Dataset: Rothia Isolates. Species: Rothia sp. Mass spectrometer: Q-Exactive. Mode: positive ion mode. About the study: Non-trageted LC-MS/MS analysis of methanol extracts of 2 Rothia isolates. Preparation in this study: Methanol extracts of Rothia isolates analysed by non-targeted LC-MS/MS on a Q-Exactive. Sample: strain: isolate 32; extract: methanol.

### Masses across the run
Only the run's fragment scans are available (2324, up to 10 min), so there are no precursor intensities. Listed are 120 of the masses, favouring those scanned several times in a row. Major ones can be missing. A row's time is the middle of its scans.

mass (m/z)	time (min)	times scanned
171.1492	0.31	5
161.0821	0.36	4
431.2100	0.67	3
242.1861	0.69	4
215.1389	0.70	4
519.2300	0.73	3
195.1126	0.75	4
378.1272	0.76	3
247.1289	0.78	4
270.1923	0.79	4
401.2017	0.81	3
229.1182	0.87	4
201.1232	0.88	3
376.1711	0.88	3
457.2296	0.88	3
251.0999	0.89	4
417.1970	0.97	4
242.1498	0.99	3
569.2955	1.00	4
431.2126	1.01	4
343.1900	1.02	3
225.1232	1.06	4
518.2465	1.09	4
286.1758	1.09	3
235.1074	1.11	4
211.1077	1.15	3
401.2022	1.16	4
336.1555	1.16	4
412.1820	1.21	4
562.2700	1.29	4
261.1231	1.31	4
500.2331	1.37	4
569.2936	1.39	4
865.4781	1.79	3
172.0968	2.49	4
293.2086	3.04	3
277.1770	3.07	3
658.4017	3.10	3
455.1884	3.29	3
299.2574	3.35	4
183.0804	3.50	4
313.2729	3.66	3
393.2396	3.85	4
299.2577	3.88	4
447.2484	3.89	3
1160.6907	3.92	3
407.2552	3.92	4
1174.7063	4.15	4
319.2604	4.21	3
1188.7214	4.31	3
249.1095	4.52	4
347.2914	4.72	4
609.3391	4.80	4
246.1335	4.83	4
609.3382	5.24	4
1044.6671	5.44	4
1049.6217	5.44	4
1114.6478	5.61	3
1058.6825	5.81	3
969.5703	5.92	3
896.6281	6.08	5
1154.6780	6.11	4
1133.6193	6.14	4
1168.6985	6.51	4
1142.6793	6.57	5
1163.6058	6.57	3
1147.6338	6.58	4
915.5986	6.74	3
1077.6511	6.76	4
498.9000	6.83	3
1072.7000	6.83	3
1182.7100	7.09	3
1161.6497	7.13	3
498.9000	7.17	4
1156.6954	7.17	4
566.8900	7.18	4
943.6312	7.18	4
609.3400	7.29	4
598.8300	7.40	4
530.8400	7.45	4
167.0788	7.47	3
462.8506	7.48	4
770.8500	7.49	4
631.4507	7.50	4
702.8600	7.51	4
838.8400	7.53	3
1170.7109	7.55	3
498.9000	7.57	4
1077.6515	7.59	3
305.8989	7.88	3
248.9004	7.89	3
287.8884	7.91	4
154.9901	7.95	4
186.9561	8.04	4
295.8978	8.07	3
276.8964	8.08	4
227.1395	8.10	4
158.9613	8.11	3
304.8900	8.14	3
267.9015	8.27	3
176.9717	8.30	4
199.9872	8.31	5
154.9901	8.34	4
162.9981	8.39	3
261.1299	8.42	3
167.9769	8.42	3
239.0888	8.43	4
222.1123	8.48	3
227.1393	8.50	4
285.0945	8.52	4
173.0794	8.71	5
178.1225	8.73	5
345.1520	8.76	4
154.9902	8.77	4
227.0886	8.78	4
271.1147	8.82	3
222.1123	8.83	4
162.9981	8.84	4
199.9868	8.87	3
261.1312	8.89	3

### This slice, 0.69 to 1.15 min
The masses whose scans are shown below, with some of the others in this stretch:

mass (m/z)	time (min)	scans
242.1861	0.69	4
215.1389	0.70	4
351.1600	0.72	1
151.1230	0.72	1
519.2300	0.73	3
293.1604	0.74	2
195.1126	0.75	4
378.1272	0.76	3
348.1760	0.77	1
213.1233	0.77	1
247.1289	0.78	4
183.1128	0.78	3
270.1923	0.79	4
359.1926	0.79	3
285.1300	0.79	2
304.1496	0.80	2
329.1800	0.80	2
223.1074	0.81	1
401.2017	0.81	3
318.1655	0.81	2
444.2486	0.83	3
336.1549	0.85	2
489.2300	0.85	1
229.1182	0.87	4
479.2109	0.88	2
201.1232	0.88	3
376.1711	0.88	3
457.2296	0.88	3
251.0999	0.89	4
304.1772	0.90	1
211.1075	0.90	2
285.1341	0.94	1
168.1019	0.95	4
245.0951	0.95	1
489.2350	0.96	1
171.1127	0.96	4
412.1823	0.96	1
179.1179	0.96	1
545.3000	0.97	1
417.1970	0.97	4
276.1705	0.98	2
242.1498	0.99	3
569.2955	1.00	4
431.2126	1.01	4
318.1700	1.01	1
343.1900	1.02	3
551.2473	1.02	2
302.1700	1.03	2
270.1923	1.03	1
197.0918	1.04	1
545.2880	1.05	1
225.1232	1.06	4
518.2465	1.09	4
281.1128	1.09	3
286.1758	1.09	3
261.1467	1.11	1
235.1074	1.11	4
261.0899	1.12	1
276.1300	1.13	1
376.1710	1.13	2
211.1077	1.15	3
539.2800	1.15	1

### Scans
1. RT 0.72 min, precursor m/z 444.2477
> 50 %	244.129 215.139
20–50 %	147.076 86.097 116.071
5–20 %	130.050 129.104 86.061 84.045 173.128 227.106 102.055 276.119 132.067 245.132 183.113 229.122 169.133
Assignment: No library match. No confident formula. Small ions: 173.128 C8H17N2O2+, 169.133 C9H17N2O+, 147.076 C5H11N2O3+, 130.050 C5H8NO3+, 116.071 C5H10NO2+, 102.055 C4H8NO2+, 86.097 C5H12N+, 86.061 C4H8NO+, 84.045 C4H6NO+. Commonly read as 86.097 (leucine or isoleucine immonium), 84.045 (glutamate or glutamine fragment), though other structures fit.

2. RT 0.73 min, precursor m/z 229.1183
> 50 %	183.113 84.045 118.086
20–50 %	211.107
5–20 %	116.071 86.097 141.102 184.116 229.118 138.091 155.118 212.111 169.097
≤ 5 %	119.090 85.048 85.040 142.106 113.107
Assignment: [M+H]+ of C10H16N2O4. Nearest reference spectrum Pyroglutamylvaline, CC(C)C(NC(=O)C1CCC(=O)N1)C(=O)O; the fit is partial, so an isomer is as likely. Class: Organic acids and derivatives / Carboxylic acids and derivatives.
Assigned peaks: 84.045 C4H6NO+ | 86.097 C5H12N+ | 116.071 C5H10NO2+ | 118.086 C5H12NO2+ | 138.091 C8H12NO+ | 155.118 C8H15N2O+ | 183.113 C9H15N2O2+ | 211.107 C10H15N2O3+ | 229.118 C10H17N2O4+ precursor

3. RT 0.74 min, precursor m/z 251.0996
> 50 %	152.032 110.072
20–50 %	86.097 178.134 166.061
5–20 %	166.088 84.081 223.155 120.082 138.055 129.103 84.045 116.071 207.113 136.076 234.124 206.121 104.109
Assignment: Elutes with scan 2, and together they fit one molecule, C10H16N2O4, as [M+H]+ there and [M+Na]+ here. Going by this scan only: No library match. No confident formula. Small ions: 138.055 C7H8NO2+, 136.076 C8H10NO+, 129.103 C6H13N2O+, 116.071 C5H10NO2+, 86.097 C5H12N+, 84.081 C5H10N+, 84.045 C4H6NO+. Commonly read as 86.097 (leucine or isoleucine immonium), 84.081 (lysine or pipecolate immonium), though other structures fit.

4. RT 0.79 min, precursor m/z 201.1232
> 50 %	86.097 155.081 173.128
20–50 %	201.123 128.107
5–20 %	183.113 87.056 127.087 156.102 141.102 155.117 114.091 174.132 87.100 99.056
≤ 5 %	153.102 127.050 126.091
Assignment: Composition C9H17N2O3+; not identified further. (p = 1.00). Likely class: Carboxylic acids and derivatives. May be an in-source fragment.
Assigned peaks: 86.097 C5H12N+ | 87.056 C3H7N2O+ | 99.056 C4H7N2O+ | 114.091 C6H12NO+ | 126.091 C7H12NO+ | 127.050 C5H7N2O2+ | 127.087 C6H11N2O+ | 128.107 C7H14NO+ | 141.102 C7H13N2O+ | 153.102 C8H13N2O+ | 155.081 C7H11N2O2+ | 155.117 C8H15N2O+ | 156.102 C8H14NO2+ | 173.128 C8H17N2O2+ | 183.113 C9H15N2O2+ | 201.123 C9H17N2O3+ precursor

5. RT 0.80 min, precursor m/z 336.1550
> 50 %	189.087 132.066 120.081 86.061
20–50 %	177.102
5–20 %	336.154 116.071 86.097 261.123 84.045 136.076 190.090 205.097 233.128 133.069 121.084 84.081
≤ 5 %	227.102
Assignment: C16H22N3O5+; most likely C16H21N3O5 as [M+H]+. No structure assigned. (p = 0.98). Likely class: Carboxylic acids and derivatives.
Possible structures for C16H21N3O5 [M+H]+ (probability): NC(Cc1ccccc1)C(=O)NCC(=O)N1CC(O)CC1C(=O)O (in silico): 0.21 | none of these: 0.79
Assigned peaks: 84.045 C4H6NO+ | 84.081 C5H10N+ | 86.061 C4H8NO+ | 86.097 C5H12N+ | 116.071 C5H10NO2+ | 120.081 C8H10N+ | 132.066 C5H10NO3+ | 136.076 C8H10NO+ | 177.102 C10H13N2O+ | 189.087 C7H13N2O4+ | 205.097 C11H13N2O2+ | 227.102 C10H15N2O4+ | 233.128 C13H17N2O2+ | 261.123 C14H17N2O3+ | 336.154 C16H22N3O5+ precursor

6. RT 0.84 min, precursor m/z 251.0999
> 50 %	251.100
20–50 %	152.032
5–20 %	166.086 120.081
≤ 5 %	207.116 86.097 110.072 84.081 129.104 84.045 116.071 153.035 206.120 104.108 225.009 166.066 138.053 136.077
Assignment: Comes out with scan 2, and together they fit one molecule, C10H16N2O4, as [M+H]+ there and [M+Na]+ here. That would make the ion C10H16N2NaO4+.
Possible structures for C10H16N2O4 [M+Na]+ (probability): Pyroglutamylvaline, CC(C)C(NC(=O)C1CCC(=O)N1)C(=O)O: 0.13 | 3-(3,6-dioxo-5-propan-2-ylpiperazin-2-yl)propanoic acid, CC(C)C1NC(=O)C(CCC(=O)O)NC1=O: 0.06 | none of these: 0.81
Assigned peaks: 84.045 C4H6NO+ | 84.081 C5H10N+ | 86.097 C5H12N+ | 104.108 C5H14NO+ | 116.071 C5H10NO2+ | 120.081 C8H10N+ | 138.053 C5H9NNaO2+ | 152.032 C5H7NNaO3+ | 166.086 C9H12NO2+ | 251.100 C10H16N2NaO4+ precursor

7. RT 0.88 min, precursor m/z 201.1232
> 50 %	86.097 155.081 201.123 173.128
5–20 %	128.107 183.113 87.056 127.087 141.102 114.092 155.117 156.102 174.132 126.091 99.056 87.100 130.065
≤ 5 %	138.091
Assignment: Composition C9H17N2O3+; not identified further. (p = 1.00). Likely class: Carboxylic acids and derivatives. May be an in-source fragment.
Assigned peaks: 86.097 C5H12N+ | 87.056 C3H7N2O+ | 99.056 C4H7N2O+ | 114.092 C6H12NO+ | 126.091 C7H12NO+ | 127.087 C6H11N2O+ | 128.107 C7H14NO+ | 130.065 C9H8N+ | 138.091 C8H12NO+ | 141.102 C7H13N2O+ | 155.081 C7H11N2O2+ | 155.117 C8H15N2O+ | 156.102 C8H14NO2+ | 173.128 C8H17N2O2+ | 183.113 C9H15N2O2+ | 201.123 C9H17N2O3+ precursor

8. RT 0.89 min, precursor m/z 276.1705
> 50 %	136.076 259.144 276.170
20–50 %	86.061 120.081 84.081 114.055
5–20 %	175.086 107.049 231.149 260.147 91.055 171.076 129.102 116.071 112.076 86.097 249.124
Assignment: Composition C15H22N3O2+; not identified further. (p = 1.00). Likely class: Carboxylic acids and derivatives.
Possible structures for C15H21N3O2 [M+H]+ (probability): 3-(4-aminobutyl)-6-benzylpiperazine-2,5-dione, NCCCCC1NC(=O)C(Cc2ccccc2)NC1=O: 0.41 | none of these: 0.59
Assigned peaks: 84.081 C5H10N+ | 86.061 C4H8NO+ | 86.097 C5H12N+ | 91.055 C7H7+ | 107.049 C7H7O+ | 112.076 C6H10NO+ | 114.055 C5H8NO2+ | 116.071 C5H10NO2+ | 120.081 C8H10N+ | 129.102 C6H13N2O+ | 136.076 C8H10NO+ | 175.086 C10H11N2O+ | 231.149 C14H19N2O+ | 259.144 C15H19N2O2+ | 276.170 C15H22N3O2+ precursor

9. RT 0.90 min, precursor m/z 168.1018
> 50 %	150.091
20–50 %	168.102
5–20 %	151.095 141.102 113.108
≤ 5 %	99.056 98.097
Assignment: C9H14NO2+; most likely C9H13NO2 as [M+H]+. No structure assigned. (p = 0.71).
Assigned peaks: 150.091 C9H12NO+ | 168.102 C9H14NO2+ precursor

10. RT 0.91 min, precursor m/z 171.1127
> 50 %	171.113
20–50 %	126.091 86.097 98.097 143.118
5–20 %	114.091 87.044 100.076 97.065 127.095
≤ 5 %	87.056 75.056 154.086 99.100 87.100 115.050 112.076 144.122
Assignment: Composition C8H15N2O2+; not identified further. (p = 1.00). Likely class: Carboxylic acids and derivatives.
Assigned peaks: 75.056 C2H7N2O+ | 86.097 C5H12N+ | 87.044 C4H7O2+ | 87.056 C3H7N2O+ | 97.065 C6H9O+ | 98.097 C6H12N+ | 100.076 C5H10NO+ | 112.076 C6H10NO+ | 114.091 C6H12NO+ | 115.050 C4H7N2O2+ | 126.091 C7H12NO+ | 143.118 C7H15N2O+ | 154.086 C8H12NO2+ | 171.113 C8H15N2O2+ precursor

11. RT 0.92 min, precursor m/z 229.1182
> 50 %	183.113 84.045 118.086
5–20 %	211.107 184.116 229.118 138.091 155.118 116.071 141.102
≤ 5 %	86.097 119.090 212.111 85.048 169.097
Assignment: [M+H]+ of C10H16N2O4. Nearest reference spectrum Pyroglutamylvaline, CC(C)C(NC(=O)C1CCC(=O)N1)C(=O)O; the fit is partial, so an isomer is as likely. Class: Carboxylic acids and derivatives.
Assigned peaks: 84.045 C4H6NO+ | 86.097 C5H12N+ | 116.071 C5H10NO2+ | 118.086 C5H12NO2+ | 138.091 C8H12NO+ | 155.118 C8H15N2O+ | 183.113 C9H15N2O2+ | 211.107 C10H15N2O3+ | 229.118 C10H17N2O4+ precursor

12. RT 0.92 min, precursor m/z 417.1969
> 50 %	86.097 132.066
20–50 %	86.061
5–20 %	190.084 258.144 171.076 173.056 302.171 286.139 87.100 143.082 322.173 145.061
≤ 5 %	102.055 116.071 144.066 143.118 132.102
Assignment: C17H29N4O8+; most likely C17H28N4O8 as [M+H]+. No structure assigned. (p = 0.99).
Possible structures for C17H28N4O8 [M+H]+ (probability): CCC(C)C(NC(=O)C(CC(=O)O)NC(=O)CN)C(=O)N1CC(O)CC1C(=O)O (in silico): 0.07 | CC(C)CC(NC(=O)CNC(=O)C(N)CC(=O)O)C(=O)N1CC(O)CC1C(=O)O (in silico): 0.03 | none of these: 0.90
Assigned peaks: 86.061 C4H8NO+ | 86.097 C5H12N+ | 102.055 C4H8NO2+ | 116.071 C5H10NO2+ | 132.066 C5H10NO3+ | 132.102 C6H14NO2+ | 143.082 C6H11N2O2+ | 143.118 C7H15N2O+ | 144.066 C6H10NO3+ | 145.061 C5H9N2O3+ | 171.076 C7H11N2O3+ | 173.056 C6H9N2O4+ | 258.144 C11H20N3O4+ | 286.139 C12H20N3O5+ | 302.171 C13H24N3O5+

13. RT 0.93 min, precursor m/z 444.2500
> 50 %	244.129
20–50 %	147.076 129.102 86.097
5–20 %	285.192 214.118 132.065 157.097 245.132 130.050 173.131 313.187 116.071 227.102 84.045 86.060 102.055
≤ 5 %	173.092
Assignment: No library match. No confident formula. Small ions: 157.097 C7H13N2O2+, 147.076 C5H11N2O3+, 132.065 C5H10NO3+, 130.050 C5H8NO3+, 129.102 C6H13N2O+, 116.071 C5H10NO2+, 102.055 C4H8NO2+, 86.097 C5H12N+, 86.060 C4H8NO+, 84.045 C4H6NO+. Commonly read as 86.097 (leucine or isoleucine immonium), though other structures fit.

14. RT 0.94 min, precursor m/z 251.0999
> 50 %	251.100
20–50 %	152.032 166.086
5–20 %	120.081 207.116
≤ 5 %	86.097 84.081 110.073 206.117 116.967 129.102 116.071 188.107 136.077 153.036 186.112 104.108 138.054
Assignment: This mass peaks at the same time as that of scan 2, and together they fit one molecule, C10H16N2O4, as [M+H]+ there and [M+Na]+ here. So this ion is probably C10H16N2NaO4+.
Possible structures for C10H16N2O4 [M+Na]+ (probability): Pyroglutamylvaline, CC(C)C(NC(=O)C1CCC(=O)N1)C(=O)O: 0.13 | 3-(3,6-dioxo-5-propan-2-ylpiperazin-2-yl)propanoic acid, CC(C)C1NC(=O)C(CCC(=O)O)NC1=O: 0.06 | none of these: 0.81
Assigned peaks: 84.081 C5H10N+ | 86.097 C5H12N+ | 116.071 C5H10NO2+ | 120.081 C8H10N+ | 129.102 C6H13N2O+ | 138.054 C7H8NO2+ | 152.032 C5H7NNaO3+ | 166.086 C9H12NO2+ | 186.112 C9H16NO3+ | 251.100 C10H16N2NaO4+ precursor

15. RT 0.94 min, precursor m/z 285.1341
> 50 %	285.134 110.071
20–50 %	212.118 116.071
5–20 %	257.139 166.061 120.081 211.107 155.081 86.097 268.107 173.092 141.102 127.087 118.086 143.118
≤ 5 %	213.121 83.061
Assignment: Tentatively CYCLO(-HIS-PHE), O=C1NC(Cc2cnc[nH]2)C(=O)NC1Cc1ccccc1 or a related isomer (C15H16N4O2, [M+H]+). (p = 0.60). Likely class: Carboxylic acids and derivatives.
Assigned peaks: 83.061 C4H7N2+ | 86.097 C5H12N+ | 110.071 C5H8N3+ | 116.071 C5H10NO2+ | 118.086 C5H12NO2+ | 120.081 C8H10N+ | 127.087 C6H11N2O+ | 141.102 C7H13N2O+ | 155.081 C7H11N2O2+ | 166.061 C7H8N3O2+ | 212.118 C13H14N3+ | 257.139 C14H17N4O+ | 285.134 C15H17N4O2+ precursor

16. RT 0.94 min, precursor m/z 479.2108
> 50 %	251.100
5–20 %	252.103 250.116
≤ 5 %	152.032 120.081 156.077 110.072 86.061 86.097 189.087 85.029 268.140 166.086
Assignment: This mass peaks at the same time as that of scan 2, and the two masses fit one molecule, C10H16N2O4, as [M+H]+ there and [2M+Na]+ here. Tentatively Pyroglutamylvaline, CC(C)C(NC(=O)C1CCC(=O)N1)C(=O)O or a related isomer (C10H16N2O4, [2M+Na]+). (p = 0.57). Likely class: Carboxylic acids and derivatives. Another ion of the same compound would help confirm this.
Assigned peaks: 152.032 C5H7NNaO3+ | 250.116 C10H17N3NaO3+ | 251.100 C10H16N2NaO4+

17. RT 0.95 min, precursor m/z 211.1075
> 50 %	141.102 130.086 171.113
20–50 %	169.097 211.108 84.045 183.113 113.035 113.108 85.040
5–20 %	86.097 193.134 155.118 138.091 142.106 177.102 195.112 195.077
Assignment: This mass peaks at the same time as that of scan 2, and together they fit one molecule, C10H16N2O4, as [M+H]+ there and [M+H-H2O]+ here. That would make the ion C10H15N2O3+.
Assigned peaks: 84.045 C4H6NO+ | 85.040 C3H5N2O+ | 86.097 C5H12N+ | 113.035 C4H5N2O2+ | 113.108 C6H13N2+ | 130.086 C6H12NO2+ | 138.091 C8H12NO+ | 141.102 C7H13N2O+ | 155.118 C8H15N2O+ | 169.097 C8H13N2O2+ | 183.113 C9H15N2O2+ | 195.077 C9H11N2O3+ | 211.108 C10H15N2O3+ precursor

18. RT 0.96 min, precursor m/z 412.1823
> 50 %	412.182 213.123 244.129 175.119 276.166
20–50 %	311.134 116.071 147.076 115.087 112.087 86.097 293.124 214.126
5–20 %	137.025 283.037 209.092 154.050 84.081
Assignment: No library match. Ranked ion formulas (unconfirmed): C17H26N5O7+, score 0.29. Small ions: 154.050 C7H8NO3+, 147.076 C5H11N2O3+, 116.071 C5H10NO2+, 115.087 C5H11N2O+, 112.087 C5H10N3+, 86.097 C5H12N+, 84.081 C5H10N+. Commonly read as 86.097 (leucine or isoleucine immonium), 84.081 (lysine or pipecolate immonium), though other structures fit.

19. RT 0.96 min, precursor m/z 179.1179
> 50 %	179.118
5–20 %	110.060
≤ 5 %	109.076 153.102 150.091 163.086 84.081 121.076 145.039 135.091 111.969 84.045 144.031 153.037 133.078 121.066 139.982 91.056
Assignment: Best ion formula, uncertain: C10H15N2O+. (p = 0.80).
Assigned peaks: 84.045 C4H6NO+ | 84.081 C5H10N+ | 109.076 C6H9N2+ | 110.060 C6H8NO+ | 121.066 C8H9O+ | 121.076 C7H9N2+ | 135.091 C8H11N2+ | 150.091 C9H12NO+ | 153.102 C8H13N2O+ | 163.086 C9H11N2O+ | 179.118 C10H15N2O+ precursor

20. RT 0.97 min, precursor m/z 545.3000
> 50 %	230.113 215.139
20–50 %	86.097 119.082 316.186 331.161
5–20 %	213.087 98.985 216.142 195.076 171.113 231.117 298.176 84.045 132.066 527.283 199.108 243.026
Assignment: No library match. Ranked ion formulas (unconfirmed): C25H45N4O7S+, score 0.34. Small ions: 171.113 C8H15N2O2+, 132.066 C5H10NO3+, 119.082 C4H11N2O2+, 86.097 C5H12N+, 84.045 C4H6NO+. Commonly read as 86.097 (leucine or isoleucine immonium), though other structures fit.

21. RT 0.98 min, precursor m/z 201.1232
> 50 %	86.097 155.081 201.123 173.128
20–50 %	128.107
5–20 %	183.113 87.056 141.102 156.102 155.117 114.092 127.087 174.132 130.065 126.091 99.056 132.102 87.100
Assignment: Composition C9H17N2O3+; not identified further. (p = 1.00). Likely class: Carboxylic acids and derivatives. May be an in-source fragment.
Assigned peaks: 86.097 C5H12N+ | 87.056 C3H7N2O+ | 99.056 C4H7N2O+ | 114.092 C6H12NO+ | 126.091 C7H12NO+ | 127.087 C6H11N2O+ | 128.107 C7H14NO+ | 130.065 C9H8N+ | 132.102 C6H14NO2+ | 141.102 C7H13N2O+ | 155.081 C7H11N2O2+ | 155.117 C8H15N2O+ | 156.102 C8H14NO2+ | 173.128 C8H17N2O2+ | 183.113 C9H15N2O2+ | 201.123 C9H17N2O3+ precursor

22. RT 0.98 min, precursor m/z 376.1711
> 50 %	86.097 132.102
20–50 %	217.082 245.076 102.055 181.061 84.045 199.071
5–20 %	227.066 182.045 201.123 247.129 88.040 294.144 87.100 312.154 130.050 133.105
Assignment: C15H26N3O8+; most likely C15H25N3O8 as [M+H]+. No structure assigned. (p = 0.98). Likely class: Polypeptides.
Possible structures for C15H25N3O8 [M+H]+ (probability): Asp-Glu-Leu, CC(C)CC(NC(=O)C(CCC(=O)O)NC(=O)C(N)CC(=O)O)C(=O)O: 0.10 | Asp-Glu-Ile, CCC(C)C(NC(=O)C(CCC(=O)O)NC(=O)C(N)CC(=O)O)C(=O)O: 0.07 | Glu-Asp-Ile, CCC(C)C(NC(=O)C(CC(=O)O)NC(=O)C(N)CCC(=O)O)C(=O)O: 0.04 | none of these: 0.79
Assigned peaks: 84.045 C4H6NO+ | 86.097 C5H12N+ | 88.040 C3H6NO2+ | 102.055 C4H8NO2+ | 130.050 C5H8NO3+ | 132.102 C6H14NO2+ | 181.061 C8H9N2O3+ | 182.045 C8H8NO4+ | 199.071 C8H11N2O4+ | 201.123 C9H17N2O3+ | 217.082 C8H13N2O5+ | 227.066 C9H11N2O5+ | 245.076 C9H13N2O6+ | 247.129 C10H19N2O5+ | 294.144 C14H20N3O4+ | 312.154 C14H22N3O5+

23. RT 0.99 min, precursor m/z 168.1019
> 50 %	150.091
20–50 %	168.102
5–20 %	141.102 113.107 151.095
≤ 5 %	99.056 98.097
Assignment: C9H14NO2+; most likely C9H13NO2 as [M+H]+. No structure assigned. (p = 0.71).
Assigned peaks: 150.091 C9H12NO+ | 168.102 C9H14NO2+ precursor

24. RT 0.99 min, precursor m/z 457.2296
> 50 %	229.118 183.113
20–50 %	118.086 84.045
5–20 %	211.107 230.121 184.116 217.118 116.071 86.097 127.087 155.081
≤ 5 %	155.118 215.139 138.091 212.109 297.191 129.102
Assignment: This mass peaks at the same time as that of scan 2, and the two masses fit one molecule, C10H16N2O4, as [M+H]+ there and [2M+H]+ here. So this ion is probably C20H33N4O8+.
Assigned peaks: 84.045 C4H6NO+ | 86.097 C5H12N+ | 116.071 C5H10NO2+ | 118.086 C5H12NO2+ | 127.087 C6H11N2O+ | 155.081 C7H11N2O2+ | 155.118 C8H15N2O+ | 183.113 C9H15N2O2+ | 211.107 C10H15N2O3+ | 215.139 C10H19N2O3+ | 217.118 C9H17N2O4+ | 229.118 C10H17N2O4+

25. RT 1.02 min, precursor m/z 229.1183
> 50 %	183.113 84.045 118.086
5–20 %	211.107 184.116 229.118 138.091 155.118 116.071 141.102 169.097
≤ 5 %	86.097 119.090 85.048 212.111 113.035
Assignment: C10H16N2O4, [M+H]+: Pyroglutamylvaline or an isomer (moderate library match). CC(C)C(NC(=O)C1CCC(=O)N1)C(=O)O. Compound class: Carboxylic acids and derivatives.
Assigned peaks: 84.045 C4H6NO+ | 86.097 C5H12N+ | 116.071 C5H10NO2+ | 118.086 C5H12NO2+ | 138.091 C8H12NO+ | 155.118 C8H15N2O+ | 183.113 C9H15N2O2+ | 211.107 C10H15N2O3+ | 229.118 C10H17N2O4+ precursor

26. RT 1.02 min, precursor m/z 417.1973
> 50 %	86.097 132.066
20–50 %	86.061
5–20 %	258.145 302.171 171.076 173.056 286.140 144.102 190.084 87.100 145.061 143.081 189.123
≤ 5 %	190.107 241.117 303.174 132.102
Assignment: C17H29N4O8+; most likely C17H28N4O8 as [M+H]+. No structure assigned. (p = 0.98).
Possible structures for C17H28N4O8 [M+H]+ (probability): CCC(C)C(NC(=O)C(CC(=O)O)NC(=O)CN)C(=O)N1CC(O)CC1C(=O)O (in silico): 0.07 | CC(C)CC(NC(=O)CNC(=O)C(N)CC(=O)O)C(=O)N1CC(O)CC1C(=O)O (in silico): 0.03 | none of these: 0.90
Assigned peaks: 86.061 C4H8NO+ | 86.097 C5H12N+ | 132.066 C5H10NO3+ | 132.102 C6H14NO2+ | 143.081 C6H11N2O2+ | 144.102 C7H14NO2+ | 145.061 C5H9N2O3+ | 171.076 C7H11N2O3+ | 173.056 C6H9N2O4+ | 189.123 C8H17N2O3+ | 190.107 C8H16NO4+ | 241.117 C11H17N2O4+ | 258.145 C11H20N3O4+ | 286.140 C12H20N3O5+ | 302.171 C13H24N3O5+

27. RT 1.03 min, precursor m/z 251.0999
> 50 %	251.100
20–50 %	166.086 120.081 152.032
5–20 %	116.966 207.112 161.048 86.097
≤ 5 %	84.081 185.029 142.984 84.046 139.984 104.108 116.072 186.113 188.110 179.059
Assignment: This mass peaks at the same time as that of scan 2, and the two masses fit one molecule, C10H16N2O4, as [M+H]+ there and [M+Na]+ here. The ion is then C10H16N2NaO4+.
Possible structures for C10H16N2O4 [M+Na]+ (probability): Pyroglutamylvaline, CC(C)C(NC(=O)C1CCC(=O)N1)C(=O)O: 0.13 | 3-(3,6-dioxo-5-propan-2-ylpiperazin-2-yl)propanoic acid, CC(C)C1NC(=O)C(CCC(=O)O)NC1=O: 0.06 | none of these: 0.81
Assigned peaks: 84.081 C5H10N+ | 86.097 C5H12N+ | 104.108 C5H14NO+ | 120.081 C8H10N+ | 152.032 C5H7NNaO3+ | 166.086 C9H12NO2+ | 186.113 C9H16NO3+ | 251.100 C10H16N2NaO4+ precursor

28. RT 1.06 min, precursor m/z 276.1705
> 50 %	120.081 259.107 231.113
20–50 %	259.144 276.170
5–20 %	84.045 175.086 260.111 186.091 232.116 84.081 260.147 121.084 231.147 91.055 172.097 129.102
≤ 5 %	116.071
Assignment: Best ion formula, uncertain: C15H22N3O2+. (p = 0.58).
Assigned peaks: 84.045 C4H6NO+ | 84.081 C5H10N+ | 91.055 C7H7+ | 116.071 C5H10NO2+ | 120.081 C8H10N+ | 129.102 C6H13N2O+ | 175.086 C10H11N2O+ | 186.091 C12H12NO+ | 231.113 C13H15N2O2+ | 259.144 C15H19N2O2+ | 276.170 C15H22N3O2+ precursor

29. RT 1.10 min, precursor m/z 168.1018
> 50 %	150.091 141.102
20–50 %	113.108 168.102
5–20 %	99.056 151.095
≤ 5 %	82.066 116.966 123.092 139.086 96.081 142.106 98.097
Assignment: C9H14NO2+; most likely C9H13NO2 as [M+H]+. No structure assigned.

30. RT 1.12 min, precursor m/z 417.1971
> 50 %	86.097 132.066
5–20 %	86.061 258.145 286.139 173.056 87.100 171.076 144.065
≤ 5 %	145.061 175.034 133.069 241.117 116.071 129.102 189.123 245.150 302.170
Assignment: C17H29N4O8+; most likely C17H28N4O8 as [M+H]+. No structure assigned. (p = 0.98).
Possible structures for C17H28N4O8 [M+H]+ (probability): CCC(C)C(NC(=O)C(CC(=O)O)NC(=O)CN)C(=O)N1CC(O)CC1C(=O)O (in silico): 0.07 | CC(C)CC(NC(=O)CNC(=O)C(N)CC(=O)O)C(=O)N1CC(O)CC1C(=O)O (in silico): 0.03 | none of these: 0.90
Assigned peaks: 86.061 C4H8NO+ | 86.097 C5H12N+ | 132.066 C5H10NO3+ | 144.065 C6H10NO3+ | 145.061 C5H9N2O3+ | 171.076 C7H11N2O3+ | 173.056 C6H9N2O4+ | 241.117 C11H17N2O4+ | 258.145 C11H20N3O4+ | 286.139 C12H20N3O5+

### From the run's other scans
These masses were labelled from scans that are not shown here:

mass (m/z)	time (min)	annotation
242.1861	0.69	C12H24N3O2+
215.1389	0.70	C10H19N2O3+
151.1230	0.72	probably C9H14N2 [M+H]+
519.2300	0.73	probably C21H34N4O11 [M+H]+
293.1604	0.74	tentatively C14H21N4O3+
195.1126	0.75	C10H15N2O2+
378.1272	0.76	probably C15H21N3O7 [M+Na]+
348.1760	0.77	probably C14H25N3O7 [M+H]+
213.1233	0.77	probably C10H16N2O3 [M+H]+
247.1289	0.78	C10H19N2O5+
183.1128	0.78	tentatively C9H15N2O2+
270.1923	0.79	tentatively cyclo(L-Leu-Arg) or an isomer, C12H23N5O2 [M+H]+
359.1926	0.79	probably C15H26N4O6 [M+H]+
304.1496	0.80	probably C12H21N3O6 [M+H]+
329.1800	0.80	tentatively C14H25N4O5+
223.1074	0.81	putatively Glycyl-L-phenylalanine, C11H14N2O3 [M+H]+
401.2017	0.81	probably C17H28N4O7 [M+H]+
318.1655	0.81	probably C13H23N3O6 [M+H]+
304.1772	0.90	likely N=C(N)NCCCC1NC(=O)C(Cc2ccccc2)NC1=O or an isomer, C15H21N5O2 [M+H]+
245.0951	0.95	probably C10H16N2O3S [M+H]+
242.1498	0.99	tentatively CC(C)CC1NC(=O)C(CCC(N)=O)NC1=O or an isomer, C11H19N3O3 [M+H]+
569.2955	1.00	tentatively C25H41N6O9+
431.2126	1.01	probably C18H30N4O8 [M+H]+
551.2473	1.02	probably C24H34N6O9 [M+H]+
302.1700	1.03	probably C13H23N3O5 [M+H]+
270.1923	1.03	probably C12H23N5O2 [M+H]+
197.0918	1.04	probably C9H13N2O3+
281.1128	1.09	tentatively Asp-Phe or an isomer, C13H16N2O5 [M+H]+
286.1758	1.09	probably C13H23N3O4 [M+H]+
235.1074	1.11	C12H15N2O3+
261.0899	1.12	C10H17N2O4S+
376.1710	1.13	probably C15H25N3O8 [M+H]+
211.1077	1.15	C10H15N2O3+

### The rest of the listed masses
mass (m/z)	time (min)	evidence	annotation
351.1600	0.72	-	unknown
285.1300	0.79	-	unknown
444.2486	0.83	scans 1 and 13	unknown
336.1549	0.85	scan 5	probably C16H21N3O5 [M+H]+
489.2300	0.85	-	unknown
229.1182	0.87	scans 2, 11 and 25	tentatively Pyroglutamylvaline or an isomer, C10H16N2O4 [M+H]+
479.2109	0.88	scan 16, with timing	probably [2M+Na]+ of the molecule that gives 229.1182 (tentatively Pyroglutamylvaline or an isomer)
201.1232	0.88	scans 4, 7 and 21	C9H17N2O3+
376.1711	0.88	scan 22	probably C15H25N3O8 [M+H]+
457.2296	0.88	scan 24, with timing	probably [2M+H]+ of the molecule that gives 229.1182 (tentatively Pyroglutamylvaline or an isomer)
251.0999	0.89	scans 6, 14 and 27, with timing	probably [M+Na]+ of the molecule that gives 229.1182 (tentatively Pyroglutamylvaline or an isomer)
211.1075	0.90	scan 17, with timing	probably [M+H-H2O]+ of the molecule that gives 229.1182 (tentatively Pyroglutamylvaline or an isomer)
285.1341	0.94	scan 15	tentatively CYCLO(-HIS-PHE) or an isomer, C15H16N4O2 [M+H]+
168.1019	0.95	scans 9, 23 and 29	probably C9H13NO2 [M+H]+
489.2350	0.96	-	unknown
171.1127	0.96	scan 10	C8H15N2O2+
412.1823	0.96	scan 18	unknown
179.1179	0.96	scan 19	tentatively C10H15N2O+
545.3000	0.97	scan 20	unknown
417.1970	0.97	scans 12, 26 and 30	probably C17H28N4O8 [M+H]+
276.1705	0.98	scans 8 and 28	C15H22N3O2+
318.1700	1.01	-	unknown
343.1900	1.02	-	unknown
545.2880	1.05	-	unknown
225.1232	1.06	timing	probably [M+H-NH3]+ of the molecule that gives 242.1498 (tentatively CC(C)CC1NC(=O)C(CCC(N)=O)NC1=O or an isomer)
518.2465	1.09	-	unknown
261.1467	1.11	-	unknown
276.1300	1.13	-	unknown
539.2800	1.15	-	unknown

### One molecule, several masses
- At 0.87 min, 5 masses probably come from one molecule, tentatively Pyroglutamylvaline or an isomer (C10H16N2O4): 229.1182 [M+H]+, 251.0999 [M+Na]+, 211.1075 [M+H-H2O]+, 457.2296 [2M+H]+ and 479.2109 [2M+Na]+.
- At 0.99 min, 2 masses probably come from one molecule, tentatively CC(C)CC1NC(=O)C(CCC(N)=O)NC1=O or an isomer (C11H19N3O3): 242.1498 [M+H]+ and 225.1232 [M+H-NH3]+.